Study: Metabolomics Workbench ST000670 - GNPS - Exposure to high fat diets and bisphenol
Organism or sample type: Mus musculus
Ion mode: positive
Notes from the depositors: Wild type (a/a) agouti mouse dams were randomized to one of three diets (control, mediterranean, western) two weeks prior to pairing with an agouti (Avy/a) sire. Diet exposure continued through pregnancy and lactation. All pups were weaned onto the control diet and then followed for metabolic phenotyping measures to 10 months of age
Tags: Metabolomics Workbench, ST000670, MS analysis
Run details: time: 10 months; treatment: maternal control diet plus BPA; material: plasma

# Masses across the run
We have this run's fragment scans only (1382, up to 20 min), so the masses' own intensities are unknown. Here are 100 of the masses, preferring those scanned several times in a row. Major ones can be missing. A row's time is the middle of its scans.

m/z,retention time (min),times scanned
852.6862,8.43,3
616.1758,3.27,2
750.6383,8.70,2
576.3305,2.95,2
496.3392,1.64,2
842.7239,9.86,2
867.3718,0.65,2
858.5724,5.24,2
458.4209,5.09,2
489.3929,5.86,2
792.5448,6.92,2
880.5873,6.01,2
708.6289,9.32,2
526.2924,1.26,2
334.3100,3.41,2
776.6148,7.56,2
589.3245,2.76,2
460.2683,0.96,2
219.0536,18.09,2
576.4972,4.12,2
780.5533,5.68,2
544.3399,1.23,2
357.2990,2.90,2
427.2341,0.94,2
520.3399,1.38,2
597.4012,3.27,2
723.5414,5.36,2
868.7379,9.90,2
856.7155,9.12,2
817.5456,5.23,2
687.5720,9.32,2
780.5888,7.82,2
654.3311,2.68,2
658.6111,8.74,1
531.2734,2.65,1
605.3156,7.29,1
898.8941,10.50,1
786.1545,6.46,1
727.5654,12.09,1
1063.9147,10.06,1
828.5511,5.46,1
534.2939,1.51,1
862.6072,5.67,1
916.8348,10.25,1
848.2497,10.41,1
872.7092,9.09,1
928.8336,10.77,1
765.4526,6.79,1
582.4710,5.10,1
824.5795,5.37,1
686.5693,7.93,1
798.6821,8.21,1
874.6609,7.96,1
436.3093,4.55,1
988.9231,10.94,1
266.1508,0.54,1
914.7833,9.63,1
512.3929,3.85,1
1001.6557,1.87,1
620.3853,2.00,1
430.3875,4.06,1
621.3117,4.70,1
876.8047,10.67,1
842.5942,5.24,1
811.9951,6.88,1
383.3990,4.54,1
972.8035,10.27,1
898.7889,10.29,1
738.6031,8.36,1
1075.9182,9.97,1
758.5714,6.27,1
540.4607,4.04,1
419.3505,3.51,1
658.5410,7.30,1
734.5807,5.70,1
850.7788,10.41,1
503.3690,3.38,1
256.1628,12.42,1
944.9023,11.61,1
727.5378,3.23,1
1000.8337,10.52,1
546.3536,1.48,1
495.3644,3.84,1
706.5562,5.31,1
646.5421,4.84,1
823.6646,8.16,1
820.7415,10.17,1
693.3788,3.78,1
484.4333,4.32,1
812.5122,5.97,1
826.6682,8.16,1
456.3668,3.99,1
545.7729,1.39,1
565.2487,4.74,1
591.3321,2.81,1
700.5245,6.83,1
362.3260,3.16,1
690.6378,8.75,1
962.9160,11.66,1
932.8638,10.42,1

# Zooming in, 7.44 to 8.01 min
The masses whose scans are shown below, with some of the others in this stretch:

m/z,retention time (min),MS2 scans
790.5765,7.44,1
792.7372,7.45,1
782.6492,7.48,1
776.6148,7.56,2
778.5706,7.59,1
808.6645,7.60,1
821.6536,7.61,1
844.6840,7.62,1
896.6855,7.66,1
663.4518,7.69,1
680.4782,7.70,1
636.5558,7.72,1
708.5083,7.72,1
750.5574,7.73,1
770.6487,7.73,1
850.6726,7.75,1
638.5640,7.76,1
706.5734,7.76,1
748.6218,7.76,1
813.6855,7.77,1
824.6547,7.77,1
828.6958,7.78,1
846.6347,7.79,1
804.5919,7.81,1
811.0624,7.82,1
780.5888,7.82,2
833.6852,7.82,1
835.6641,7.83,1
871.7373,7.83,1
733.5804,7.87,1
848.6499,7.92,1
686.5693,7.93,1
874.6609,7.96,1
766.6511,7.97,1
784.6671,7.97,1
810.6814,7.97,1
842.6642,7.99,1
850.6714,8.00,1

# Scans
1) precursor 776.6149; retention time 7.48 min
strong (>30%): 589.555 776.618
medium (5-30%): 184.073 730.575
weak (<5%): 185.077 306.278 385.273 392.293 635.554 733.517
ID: PC 35:0, C43H86NO8P, [M+H]+; phosphatidylcholine by its class-specific fragments.
Peaks:
- 184.073: C5H15NO4P+
- 589.555: C39H73O3+
- 730.575: C41H81NO7P+ (loss of C2H6O)
- 776.618: C43H87NO8P+ precursor

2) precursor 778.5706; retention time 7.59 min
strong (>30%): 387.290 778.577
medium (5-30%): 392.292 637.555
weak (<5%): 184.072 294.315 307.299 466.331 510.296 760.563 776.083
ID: Ion formula C45H81NO7P+; adduct and structure open. Likely class: Glycerophospholipids.
Peaks:
- 387.290: C25H39O3+
- 510.296: C27H45NO6P+
- 637.555: C43H73O3+
- 778.577: C45H81NO7P+ precursor

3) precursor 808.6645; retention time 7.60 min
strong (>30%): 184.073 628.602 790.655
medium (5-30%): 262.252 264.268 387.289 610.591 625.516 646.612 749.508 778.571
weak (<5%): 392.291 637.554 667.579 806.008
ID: Neutral losses: H2O to 790.655, C6H12O6 to 628.602.

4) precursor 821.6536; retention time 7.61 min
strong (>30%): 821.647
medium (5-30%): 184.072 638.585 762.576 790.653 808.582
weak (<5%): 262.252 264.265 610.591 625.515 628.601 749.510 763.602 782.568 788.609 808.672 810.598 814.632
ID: Ion formula probably C46H91N2NaO6P+. This scan alone may not settle the call.
Peaks:
- 762.576: C43H82NNaO6P+ (loss of C3H9N)
- 821.647: C46H91N2NaO6P+ precursor

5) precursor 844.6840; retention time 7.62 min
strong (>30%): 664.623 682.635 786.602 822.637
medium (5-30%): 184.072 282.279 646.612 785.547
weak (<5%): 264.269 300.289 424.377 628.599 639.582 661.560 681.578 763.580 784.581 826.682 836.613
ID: Ion formula C48H94NO10+; adduct and structure open.
Peaks:
- 282.279: C18H36NO+
- 646.612: C42H80NO3+
- 661.560: C38H77O8+
- 664.623: C42H82NO4+
- 682.635: C42H84NO5+
- 786.602: C44H84NO10+ (loss of C4H10)

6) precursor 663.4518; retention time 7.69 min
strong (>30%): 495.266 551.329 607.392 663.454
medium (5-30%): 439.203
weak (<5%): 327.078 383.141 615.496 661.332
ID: C42H63O4P, seen as [M+H]+. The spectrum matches Tris(2,4-di-tert-butylphenyl)phosphate, CC(C)(C)c1ccc(OP(=O)(Oc2ccc(C(C)(C)C)cc2C(C)(C)C)Oc2ccc(C(C)(C)C)cc2C(C)(C)C)c(C(C)(C)C)c1 (MSI level 2). (Organic phosphoric acids and derivatives).
Peaks:
- 383.141: C22H24O4P+
- 439.203: C26H32O4P+
- 495.266: C30H40O4P+
- 551.329: C34H48O4P+
- 607.392: C38H56O4P+ (loss of C4H8)
- 663.454: C42H64O4P+ precursor

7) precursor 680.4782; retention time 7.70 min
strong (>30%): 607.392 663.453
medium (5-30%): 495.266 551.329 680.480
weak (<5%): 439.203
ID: Comes out with scan 6, and the two masses fit one molecule, C42H63O4P, as [M+H]+ there and [M+NH4]+ here. [M+NH4]+ of C42H63O4P, probably Tris(2,4-di-tert-butylphenyl)phosphate, CC(C)(C)c1ccc(OP(=O)(Oc2ccc(C(C)(C)C)cc2C(C)(C)C)Oc2ccc(C(C)(C)C)cc2C(C)(C)C)c(C(C)(C)C)c1. Likely class: Organic phosphoric acids and derivatives.
Peaks:
- 495.266: C30H40O4P+
- 551.329: C34H48O4P+
- 607.392: C38H56O4P+ (loss of C4H11N)
- 663.453: C42H64O4P+ (loss of NH3)
- 680.480: C42H67NO4P+ precursor
Candidates for C42H63O4P [M+NH4]+, with the chance of each:
- 73% Tris(2,4-di-tert-butylphenyl)phosphate, CC(C)(C)c1ccc(OP(=O)(Oc2ccc(C(C)(C)C)cc2C(C)(C)C)Oc2ccc(C(C)(C)C)cc2C(C)(C)C)c(C(C)(C)C)c1
- 4% tris(3,5-ditert-butylphenyl) phosphate, CC(C)(C)c1cc(OP(=O)(Oc2cc(C(C)(C)C)cc(C(C)(C)C)c2)Oc2cc(C(C)(C)C)cc(C(C)(C)C)c2)cc(C(C)(C)C)c1
- 23% something else

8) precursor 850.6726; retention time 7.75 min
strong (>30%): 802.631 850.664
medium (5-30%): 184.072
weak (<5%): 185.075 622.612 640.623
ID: Ion formula probably C50H93NO7P+. This scan alone may not settle the call.

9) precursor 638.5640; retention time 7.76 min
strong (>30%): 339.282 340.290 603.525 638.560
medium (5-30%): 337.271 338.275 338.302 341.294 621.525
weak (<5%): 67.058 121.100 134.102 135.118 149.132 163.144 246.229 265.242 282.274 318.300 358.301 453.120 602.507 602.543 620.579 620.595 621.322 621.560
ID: Ion formula C39H74NO5+; adduct and structure open. Likely class: Glycerolipids. The selected precursor is its M+2 isotope peak.

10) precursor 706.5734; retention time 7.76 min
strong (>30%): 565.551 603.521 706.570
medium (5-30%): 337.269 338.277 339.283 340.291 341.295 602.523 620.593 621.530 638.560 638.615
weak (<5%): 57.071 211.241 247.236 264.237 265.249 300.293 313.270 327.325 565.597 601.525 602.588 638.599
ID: Ion formula probably C39H81NO7P+. Likely class: Glycerophospholipids.
Peaks:
- 565.551: C37H73O3+
- 602.523: C35H73NO4P+
- 706.570: C39H81NO7P+ precursor

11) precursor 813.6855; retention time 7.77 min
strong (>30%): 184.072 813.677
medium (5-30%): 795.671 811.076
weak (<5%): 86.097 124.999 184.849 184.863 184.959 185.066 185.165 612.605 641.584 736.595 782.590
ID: Fragments are those of a sphingomyelin. Mass fits SM 42:2;O2, C47H93N2O6P, as [M+H]+.
Peaks:
- 184.072: C5H15NO4P+
- 795.671: C47H92N2O5P+ (loss of H2O)
- 813.677: C47H94N2O6P+ precursor

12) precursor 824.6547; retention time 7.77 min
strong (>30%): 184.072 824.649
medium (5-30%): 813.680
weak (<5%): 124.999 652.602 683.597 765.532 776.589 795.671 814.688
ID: Lipid: PC O-40:4 (C48H90NO7P, [M+H]+). Only the total of carbons and double bonds is known.
Peaks:
- 184.072: C5H15NO4P+
- 776.589: C46H83NO6P+
- 824.649: C48H91NO7P+ precursor

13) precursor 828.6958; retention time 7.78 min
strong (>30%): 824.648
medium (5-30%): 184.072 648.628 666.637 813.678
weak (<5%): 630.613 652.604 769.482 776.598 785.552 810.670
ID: Ion formula probably C48H94NO9+.

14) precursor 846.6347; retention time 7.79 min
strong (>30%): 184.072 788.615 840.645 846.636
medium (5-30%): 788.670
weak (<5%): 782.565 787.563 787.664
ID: Elutes with scan 12, and together they fit one molecule, C48H90NO7P, as [M+H]+ there and [M+Na]+ here. That would make the ion C48H90NNaO7P+.

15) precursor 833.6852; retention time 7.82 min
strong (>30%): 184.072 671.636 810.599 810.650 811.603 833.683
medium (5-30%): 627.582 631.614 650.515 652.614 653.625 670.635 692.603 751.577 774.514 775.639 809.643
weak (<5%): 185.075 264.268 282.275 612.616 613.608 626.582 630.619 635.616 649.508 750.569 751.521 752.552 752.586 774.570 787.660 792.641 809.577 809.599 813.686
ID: Neutral losses: C6H10O5 to 671.636, C6H12O6 to 653.625.

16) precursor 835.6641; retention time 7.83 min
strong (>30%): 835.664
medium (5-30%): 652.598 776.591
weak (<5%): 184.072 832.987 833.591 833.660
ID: Comes out with scan 11, and the two masses fit one molecule, C47H93N2O6P, as [M+H]+ there and [M+Na]+ here. So this ion is probably C47H93N2NaO6P+.
Peaks:
- 776.591: C44H84NNaO6P+ (loss of C3H9N)

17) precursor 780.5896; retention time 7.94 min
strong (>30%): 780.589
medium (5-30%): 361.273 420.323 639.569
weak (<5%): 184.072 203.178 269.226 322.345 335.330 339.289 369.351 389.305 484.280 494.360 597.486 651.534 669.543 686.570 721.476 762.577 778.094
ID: C45H83NO7P+; most likely C45H82NO7P as [M+H]+. No structure assigned. Likely class: Glycerophospholipids.
Peaks:
- 335.330: C23H43O+
- 339.289: C21H39O3+
- 361.273: C23H37O3+
- 484.280: C25H43NO6P+
- 639.569: C43H75O3+
- 780.589: C45H83NO7P+ precursor

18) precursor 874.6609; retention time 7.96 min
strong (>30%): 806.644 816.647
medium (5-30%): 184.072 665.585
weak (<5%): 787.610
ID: Ion formula probably C52H93NO7P+. This scan alone may not settle the call.

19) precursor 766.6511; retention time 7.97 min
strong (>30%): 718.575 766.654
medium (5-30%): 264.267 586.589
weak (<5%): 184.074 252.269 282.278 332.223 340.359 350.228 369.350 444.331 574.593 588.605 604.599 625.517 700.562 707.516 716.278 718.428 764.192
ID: Ion formula probably C46H88NO7+. This scan alone may not settle the call.

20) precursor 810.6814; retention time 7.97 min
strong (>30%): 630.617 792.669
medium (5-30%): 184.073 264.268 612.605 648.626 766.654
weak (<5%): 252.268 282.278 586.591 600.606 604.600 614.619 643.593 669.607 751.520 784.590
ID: Tentatively the lipid HexCer 42:2;O2 (C48H91NO8, [M+H]+).
Peaks:
- 264.268: C18H34N+
- 604.600: C40H78NO2+
- 612.605: C42H78NO+
- 630.617: C42H80NO2+
- 648.626: C42H82NO3+
- 766.654: C46H88NO7+ (loss of C2H4O)
- 792.669: C48H90NO7+ (loss of H2O)

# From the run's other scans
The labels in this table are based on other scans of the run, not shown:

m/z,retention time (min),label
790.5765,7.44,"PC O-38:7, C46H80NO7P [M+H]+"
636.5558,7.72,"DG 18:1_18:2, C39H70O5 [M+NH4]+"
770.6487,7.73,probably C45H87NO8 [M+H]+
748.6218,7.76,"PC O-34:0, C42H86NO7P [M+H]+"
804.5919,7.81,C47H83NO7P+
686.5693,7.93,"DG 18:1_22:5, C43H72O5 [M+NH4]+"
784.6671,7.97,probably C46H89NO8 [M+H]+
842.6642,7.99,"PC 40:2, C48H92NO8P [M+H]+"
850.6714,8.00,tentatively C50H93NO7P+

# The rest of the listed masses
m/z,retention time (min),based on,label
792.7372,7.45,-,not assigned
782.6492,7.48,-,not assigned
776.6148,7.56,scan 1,"PC 35:0, C43H86NO8P [M+H]+"
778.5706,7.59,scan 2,C45H81NO7P+
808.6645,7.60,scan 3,not assigned
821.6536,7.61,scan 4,tentatively C46H91N2NaO6P+
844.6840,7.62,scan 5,C48H94NO10+
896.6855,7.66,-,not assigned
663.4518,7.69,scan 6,"putatively Tris(2,4-di-tert-butylphenyl)phosphate, C42H63O4P [M+H]+, usually a lab contaminant"
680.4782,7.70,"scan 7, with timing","probably [M+NH4]+ of the molecule that gives 663.4518 (putatively Tris(2,4-di-tert-butylphenyl)phosphate), usually a lab contaminant"
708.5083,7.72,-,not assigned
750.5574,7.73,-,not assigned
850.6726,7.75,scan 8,tentatively C50H93NO7P+
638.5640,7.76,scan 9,perhaps an isotope peak of C39H74NO5+
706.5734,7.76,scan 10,tentatively C39H81NO7P+
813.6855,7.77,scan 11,"SM 42:2;O2, C47H93N2O6P [M+H]+"
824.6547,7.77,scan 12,"PC O-40:4, C48H90NO7P [M+H]+"
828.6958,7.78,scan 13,tentatively C48H94NO9+
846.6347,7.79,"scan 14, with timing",probably [M+Na]+ of the molecule that gives 824.6547 (PC O-40:4)
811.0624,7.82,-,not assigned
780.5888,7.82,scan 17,probably C45H82NO7P [M+H]+
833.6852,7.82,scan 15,not assigned
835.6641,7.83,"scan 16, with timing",probably [M+Na]+ of the molecule that gives 813.6855 (SM 42:2;O2)
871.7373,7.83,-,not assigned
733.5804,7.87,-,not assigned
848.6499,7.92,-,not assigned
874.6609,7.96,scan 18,tentatively C52H93NO7P+
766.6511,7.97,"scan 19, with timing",probably [M+H-H2O]+ of the molecule that gives 784.6671 (C46H89NO8)
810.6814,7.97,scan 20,"tentatively HexCer 42:2;O2, C48H91NO8 [M+H]+"

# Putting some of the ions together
- At 7.69 min, 2 masses probably come from one molecule, putatively Tris(2,4-di-tert-butylphenyl)phosphate (C42H63O4P), usually a lab contaminant: 663.4518 [M+H]+ and 680.4782 [M+NH4]+.
- At 7.77 min, 2 masses probably come from one molecule, SM 42:2;O2 (C47H93N2O6P): 813.6855 [M+H]+ and 835.6641 [M+Na]+.
- At 7.77 min, 2 masses probably come from one molecule, PC O-40:4 (C48H90NO7P): 824.6547 [M+H]+ and 846.6347 [M+Na]+.
- At 7.97 min, 2 masses probably come from one molecule, C46H89NO8: 784.6671 [M+H]+ and 766.6511 [M+H-H2O]+.